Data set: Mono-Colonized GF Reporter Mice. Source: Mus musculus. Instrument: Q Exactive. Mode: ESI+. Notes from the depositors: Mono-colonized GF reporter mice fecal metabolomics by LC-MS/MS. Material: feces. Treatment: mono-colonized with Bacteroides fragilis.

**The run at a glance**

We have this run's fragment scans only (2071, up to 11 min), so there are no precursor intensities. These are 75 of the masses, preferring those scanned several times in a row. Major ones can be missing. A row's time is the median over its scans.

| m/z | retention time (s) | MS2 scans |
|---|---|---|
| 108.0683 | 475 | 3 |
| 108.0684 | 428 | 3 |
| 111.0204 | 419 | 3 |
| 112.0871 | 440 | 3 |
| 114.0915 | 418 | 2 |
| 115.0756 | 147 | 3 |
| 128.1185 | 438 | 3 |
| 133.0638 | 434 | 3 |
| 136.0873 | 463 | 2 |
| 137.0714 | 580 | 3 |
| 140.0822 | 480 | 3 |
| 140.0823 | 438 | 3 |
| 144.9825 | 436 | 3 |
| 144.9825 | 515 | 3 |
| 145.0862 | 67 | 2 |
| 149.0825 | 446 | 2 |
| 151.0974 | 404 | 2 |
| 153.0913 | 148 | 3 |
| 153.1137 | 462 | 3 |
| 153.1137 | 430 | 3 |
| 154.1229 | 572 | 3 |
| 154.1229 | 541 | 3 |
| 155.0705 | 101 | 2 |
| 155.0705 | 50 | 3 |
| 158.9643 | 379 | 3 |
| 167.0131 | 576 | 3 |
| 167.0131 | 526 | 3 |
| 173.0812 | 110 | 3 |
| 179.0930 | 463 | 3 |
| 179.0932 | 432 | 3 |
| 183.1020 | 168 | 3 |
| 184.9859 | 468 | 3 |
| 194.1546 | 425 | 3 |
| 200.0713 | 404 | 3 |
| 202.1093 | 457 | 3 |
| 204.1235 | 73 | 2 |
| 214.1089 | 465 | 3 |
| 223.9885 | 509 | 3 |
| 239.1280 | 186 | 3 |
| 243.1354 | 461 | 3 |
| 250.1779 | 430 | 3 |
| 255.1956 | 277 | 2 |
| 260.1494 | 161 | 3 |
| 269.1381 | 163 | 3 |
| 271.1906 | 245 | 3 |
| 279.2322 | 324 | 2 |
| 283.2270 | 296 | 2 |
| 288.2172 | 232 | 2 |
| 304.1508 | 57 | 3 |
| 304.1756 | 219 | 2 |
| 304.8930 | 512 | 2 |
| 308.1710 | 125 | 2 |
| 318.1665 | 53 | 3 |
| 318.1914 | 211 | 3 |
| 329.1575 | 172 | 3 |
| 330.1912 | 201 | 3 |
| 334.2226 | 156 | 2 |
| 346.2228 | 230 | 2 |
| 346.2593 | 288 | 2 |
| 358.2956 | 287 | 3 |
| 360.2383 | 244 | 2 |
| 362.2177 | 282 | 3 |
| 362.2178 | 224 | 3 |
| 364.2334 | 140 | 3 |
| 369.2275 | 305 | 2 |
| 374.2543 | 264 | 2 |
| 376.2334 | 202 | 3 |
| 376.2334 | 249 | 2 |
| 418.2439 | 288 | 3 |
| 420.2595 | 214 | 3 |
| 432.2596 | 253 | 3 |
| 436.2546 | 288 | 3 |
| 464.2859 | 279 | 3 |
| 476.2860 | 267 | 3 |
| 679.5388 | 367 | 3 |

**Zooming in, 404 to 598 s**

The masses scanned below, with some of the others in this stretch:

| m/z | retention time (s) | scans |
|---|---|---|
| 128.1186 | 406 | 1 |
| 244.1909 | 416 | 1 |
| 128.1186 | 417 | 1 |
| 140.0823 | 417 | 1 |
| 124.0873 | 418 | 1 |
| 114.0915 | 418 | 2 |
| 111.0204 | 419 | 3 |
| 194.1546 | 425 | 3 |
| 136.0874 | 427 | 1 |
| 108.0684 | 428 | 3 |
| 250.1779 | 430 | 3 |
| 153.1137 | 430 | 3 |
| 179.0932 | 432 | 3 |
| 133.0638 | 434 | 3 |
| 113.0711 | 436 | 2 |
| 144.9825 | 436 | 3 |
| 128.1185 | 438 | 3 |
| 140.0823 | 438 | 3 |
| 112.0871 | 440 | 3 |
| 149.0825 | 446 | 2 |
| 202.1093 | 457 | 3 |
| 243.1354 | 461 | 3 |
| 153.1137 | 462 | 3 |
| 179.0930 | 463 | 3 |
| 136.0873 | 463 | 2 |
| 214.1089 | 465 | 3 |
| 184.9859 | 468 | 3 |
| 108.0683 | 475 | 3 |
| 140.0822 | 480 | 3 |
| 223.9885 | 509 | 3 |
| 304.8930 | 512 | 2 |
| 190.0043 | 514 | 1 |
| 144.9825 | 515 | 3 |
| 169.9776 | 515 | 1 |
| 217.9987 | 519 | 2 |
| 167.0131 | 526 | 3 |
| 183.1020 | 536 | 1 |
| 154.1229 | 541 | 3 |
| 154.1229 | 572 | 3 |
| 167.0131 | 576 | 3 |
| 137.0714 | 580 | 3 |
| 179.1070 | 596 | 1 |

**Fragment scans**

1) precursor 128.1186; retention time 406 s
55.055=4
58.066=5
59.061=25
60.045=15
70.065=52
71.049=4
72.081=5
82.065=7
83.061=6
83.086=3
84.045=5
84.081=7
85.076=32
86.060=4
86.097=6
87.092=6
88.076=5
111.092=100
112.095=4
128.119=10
The ion is C6H14N3+. Estimated probability 1.00.
Chance of each structure for C6H13N3 [M+H]+:
  10% 2-(2-methyl-4,5-dihydroimidazol-1-yl)ethanamine, CC1=NCCN1CCN
  90% other

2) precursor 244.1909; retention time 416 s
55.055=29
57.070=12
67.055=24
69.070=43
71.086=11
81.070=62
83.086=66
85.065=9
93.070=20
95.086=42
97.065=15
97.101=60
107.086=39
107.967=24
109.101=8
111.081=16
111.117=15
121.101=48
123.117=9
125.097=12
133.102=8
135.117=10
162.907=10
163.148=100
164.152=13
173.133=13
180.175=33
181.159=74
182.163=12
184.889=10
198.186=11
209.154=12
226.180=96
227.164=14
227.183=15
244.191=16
The ion is C13H26NO3+. Estimated probability 1.00. Likely class: Fatty Acyls.

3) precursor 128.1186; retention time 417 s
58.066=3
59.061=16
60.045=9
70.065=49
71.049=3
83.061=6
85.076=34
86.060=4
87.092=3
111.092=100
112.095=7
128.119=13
The ion is C6H14N3+. Estimated probability 1.00.
Chance of each structure for C6H13N3 [M+H]+:
  10% 2-(2-methyl-4,5-dihydroimidazol-1-yl)ethanamine, CC1=NCCN1CCN
  90% other

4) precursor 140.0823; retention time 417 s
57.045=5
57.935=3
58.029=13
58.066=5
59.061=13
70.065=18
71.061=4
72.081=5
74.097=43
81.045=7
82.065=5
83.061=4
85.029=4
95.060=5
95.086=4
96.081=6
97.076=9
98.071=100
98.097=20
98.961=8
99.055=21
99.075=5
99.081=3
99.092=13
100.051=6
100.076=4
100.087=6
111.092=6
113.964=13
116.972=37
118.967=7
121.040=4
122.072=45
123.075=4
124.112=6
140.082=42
Likely formula C6H9N3O ([M+H]+, ion C6H10N3O+). Estimated probability 0.91.

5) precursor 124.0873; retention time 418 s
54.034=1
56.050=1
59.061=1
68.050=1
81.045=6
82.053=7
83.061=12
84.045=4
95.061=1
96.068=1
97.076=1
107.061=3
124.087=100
The ion is C6H10N3+. Estimated probability 1.00.

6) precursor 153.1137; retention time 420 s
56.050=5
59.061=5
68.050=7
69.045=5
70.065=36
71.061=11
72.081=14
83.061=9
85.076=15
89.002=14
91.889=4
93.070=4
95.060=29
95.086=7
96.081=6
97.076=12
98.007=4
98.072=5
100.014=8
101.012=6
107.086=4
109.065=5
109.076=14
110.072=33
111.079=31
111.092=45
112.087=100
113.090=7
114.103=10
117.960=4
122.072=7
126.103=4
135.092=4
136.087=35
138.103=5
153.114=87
The ion is C7H13N4+. Estimated probability 1.00.

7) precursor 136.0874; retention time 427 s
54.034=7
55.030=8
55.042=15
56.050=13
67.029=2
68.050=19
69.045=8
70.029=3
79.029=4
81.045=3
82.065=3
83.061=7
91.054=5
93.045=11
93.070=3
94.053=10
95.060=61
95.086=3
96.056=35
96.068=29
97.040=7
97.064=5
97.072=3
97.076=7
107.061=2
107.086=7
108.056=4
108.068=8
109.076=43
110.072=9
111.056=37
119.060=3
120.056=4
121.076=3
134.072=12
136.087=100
The ion is C7H10N3+. Estimated probability 0.94.

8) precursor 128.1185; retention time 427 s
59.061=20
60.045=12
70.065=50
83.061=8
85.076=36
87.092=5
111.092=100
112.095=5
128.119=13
The ion is C6H14N3+. Estimated probability 1.00.
Chance of each structure for C6H13N3 [M+H]+:
  10% 2-(2-methyl-4,5-dihydroimidazol-1-yl)ethanamine, CC1=NCCN1CCN
  90% other

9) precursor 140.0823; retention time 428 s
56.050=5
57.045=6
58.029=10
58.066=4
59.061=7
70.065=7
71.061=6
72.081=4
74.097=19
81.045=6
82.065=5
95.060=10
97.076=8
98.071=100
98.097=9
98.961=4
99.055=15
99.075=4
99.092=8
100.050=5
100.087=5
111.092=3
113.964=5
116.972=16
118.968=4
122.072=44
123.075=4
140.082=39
Likely formula C6H9N3O ([M+H]+, ion C6H10N3O+). Estimated probability 0.85.

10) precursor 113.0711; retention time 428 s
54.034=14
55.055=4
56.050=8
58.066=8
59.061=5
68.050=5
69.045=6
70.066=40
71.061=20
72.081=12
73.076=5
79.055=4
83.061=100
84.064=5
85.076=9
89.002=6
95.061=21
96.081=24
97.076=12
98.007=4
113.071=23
Likely formula C5H8N2O ([M+H]+, ion C5H9N2O+). Estimated probability 0.77.

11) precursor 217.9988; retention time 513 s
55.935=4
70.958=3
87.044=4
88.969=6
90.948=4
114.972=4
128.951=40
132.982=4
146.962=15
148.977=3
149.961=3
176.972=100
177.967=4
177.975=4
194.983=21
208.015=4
Reads as inorganic or metal-containing ion. Estimated probability 0.80.

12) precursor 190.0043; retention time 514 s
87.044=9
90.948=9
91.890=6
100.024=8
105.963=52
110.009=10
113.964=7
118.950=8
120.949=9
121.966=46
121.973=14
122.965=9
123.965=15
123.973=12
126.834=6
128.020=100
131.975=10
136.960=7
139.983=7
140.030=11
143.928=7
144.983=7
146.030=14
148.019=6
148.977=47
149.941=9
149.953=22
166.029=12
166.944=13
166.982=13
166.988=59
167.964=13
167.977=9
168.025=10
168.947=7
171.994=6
Reads as inorganic or metal-containing ion. Estimated probability 0.80.

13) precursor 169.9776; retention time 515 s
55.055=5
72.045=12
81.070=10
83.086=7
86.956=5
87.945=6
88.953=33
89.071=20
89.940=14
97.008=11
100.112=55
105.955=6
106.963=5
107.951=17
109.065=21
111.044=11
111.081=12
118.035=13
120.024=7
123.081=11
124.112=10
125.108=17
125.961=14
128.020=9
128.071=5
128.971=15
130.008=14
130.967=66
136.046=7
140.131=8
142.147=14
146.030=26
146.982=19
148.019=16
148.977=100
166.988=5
Reads as inorganic or metal-containing ion. Estimated probability 0.80.

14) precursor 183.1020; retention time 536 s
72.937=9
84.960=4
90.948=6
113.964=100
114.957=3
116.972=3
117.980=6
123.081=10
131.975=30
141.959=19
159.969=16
Reads as inorganic or metal-containing ion. Estimated probability 0.80.

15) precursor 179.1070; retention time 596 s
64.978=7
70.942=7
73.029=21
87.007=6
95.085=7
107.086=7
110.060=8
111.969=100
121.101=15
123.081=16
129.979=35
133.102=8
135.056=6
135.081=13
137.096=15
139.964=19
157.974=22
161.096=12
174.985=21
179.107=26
The ion is C11H15O2+. A better scan would help confirm this. Some main peaks are unassigned, so the spectrum may be mixed.

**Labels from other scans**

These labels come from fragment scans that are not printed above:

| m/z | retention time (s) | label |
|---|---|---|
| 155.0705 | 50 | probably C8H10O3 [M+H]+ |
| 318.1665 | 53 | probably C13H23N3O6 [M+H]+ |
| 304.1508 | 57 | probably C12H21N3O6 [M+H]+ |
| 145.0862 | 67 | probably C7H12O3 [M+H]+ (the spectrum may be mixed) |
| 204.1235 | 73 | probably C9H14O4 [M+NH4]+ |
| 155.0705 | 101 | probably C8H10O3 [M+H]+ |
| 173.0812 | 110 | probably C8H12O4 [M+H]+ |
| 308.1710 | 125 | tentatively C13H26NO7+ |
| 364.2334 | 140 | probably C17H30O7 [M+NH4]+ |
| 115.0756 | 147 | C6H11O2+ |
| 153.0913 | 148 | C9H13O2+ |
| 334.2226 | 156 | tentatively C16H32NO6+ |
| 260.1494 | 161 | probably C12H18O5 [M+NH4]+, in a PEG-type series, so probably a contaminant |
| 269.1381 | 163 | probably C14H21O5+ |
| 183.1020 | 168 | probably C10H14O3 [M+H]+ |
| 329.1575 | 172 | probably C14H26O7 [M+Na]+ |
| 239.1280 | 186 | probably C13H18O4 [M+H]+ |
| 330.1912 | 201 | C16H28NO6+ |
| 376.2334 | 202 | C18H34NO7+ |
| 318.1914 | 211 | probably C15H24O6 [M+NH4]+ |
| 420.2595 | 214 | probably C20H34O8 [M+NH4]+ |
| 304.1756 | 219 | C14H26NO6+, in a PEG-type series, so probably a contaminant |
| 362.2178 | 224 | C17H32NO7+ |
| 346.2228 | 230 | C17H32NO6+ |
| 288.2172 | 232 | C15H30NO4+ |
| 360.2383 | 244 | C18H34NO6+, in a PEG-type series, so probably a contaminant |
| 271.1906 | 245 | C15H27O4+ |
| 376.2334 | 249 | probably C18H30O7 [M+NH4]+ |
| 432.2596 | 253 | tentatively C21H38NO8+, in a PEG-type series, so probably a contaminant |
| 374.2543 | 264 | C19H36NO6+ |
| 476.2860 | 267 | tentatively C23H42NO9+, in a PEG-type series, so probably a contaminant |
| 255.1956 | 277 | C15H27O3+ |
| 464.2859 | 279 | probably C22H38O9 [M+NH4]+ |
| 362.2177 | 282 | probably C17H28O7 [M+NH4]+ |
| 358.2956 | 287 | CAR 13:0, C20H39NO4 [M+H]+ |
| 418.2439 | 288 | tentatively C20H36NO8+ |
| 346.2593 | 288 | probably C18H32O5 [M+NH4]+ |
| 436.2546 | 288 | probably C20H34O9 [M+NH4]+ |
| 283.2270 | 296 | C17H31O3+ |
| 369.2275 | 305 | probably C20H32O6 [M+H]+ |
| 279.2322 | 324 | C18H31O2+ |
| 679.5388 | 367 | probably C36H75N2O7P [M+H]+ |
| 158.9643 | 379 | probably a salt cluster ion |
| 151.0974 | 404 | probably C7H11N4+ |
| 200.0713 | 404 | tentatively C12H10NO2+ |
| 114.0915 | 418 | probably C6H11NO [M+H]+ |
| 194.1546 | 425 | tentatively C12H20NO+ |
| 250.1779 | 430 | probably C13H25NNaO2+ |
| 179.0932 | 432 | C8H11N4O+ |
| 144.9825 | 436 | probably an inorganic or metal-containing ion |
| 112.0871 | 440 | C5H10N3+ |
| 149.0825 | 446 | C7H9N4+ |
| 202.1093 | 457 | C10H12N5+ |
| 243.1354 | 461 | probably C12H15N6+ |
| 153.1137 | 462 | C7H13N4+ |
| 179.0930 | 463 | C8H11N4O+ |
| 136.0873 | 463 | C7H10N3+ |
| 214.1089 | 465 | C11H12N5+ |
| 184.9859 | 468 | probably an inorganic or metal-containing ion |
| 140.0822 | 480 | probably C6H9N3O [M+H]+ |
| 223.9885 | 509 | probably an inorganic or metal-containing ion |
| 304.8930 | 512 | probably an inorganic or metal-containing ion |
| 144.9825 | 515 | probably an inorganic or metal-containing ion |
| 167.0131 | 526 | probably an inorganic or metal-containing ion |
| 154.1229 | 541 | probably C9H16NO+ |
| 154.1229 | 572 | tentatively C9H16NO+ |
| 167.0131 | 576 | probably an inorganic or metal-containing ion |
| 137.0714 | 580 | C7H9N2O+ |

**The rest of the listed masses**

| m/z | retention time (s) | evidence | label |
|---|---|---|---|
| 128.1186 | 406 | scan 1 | C6H14N3+ |
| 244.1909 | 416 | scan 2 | C13H26NO3+ |
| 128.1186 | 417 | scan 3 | C6H14N3+ |
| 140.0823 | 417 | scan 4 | probably C6H9N3O [M+H]+ |
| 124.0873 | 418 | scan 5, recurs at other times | C6H10N3+ (perhaps background, or a peak's tail) |
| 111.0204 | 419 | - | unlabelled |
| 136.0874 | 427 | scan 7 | C7H10N3+ |
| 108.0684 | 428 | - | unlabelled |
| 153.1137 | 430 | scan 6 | C7H13N4+ |
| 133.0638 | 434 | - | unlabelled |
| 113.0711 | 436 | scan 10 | probably C5H8N2O [M+H]+ |
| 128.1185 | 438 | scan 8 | C6H14N3+ |
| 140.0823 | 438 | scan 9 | probably C6H9N3O [M+H]+ |
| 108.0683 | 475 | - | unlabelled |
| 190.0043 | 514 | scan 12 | probably an inorganic or metal-containing ion |
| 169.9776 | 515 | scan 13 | probably an inorganic or metal-containing ion |
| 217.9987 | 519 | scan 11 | probably an inorganic or metal-containing ion |
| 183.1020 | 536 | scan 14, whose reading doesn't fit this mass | unlabelled |
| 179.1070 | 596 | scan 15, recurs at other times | probably C11H15O2+ (the spectrum may be mixed) (perhaps background, or a peak's tail) |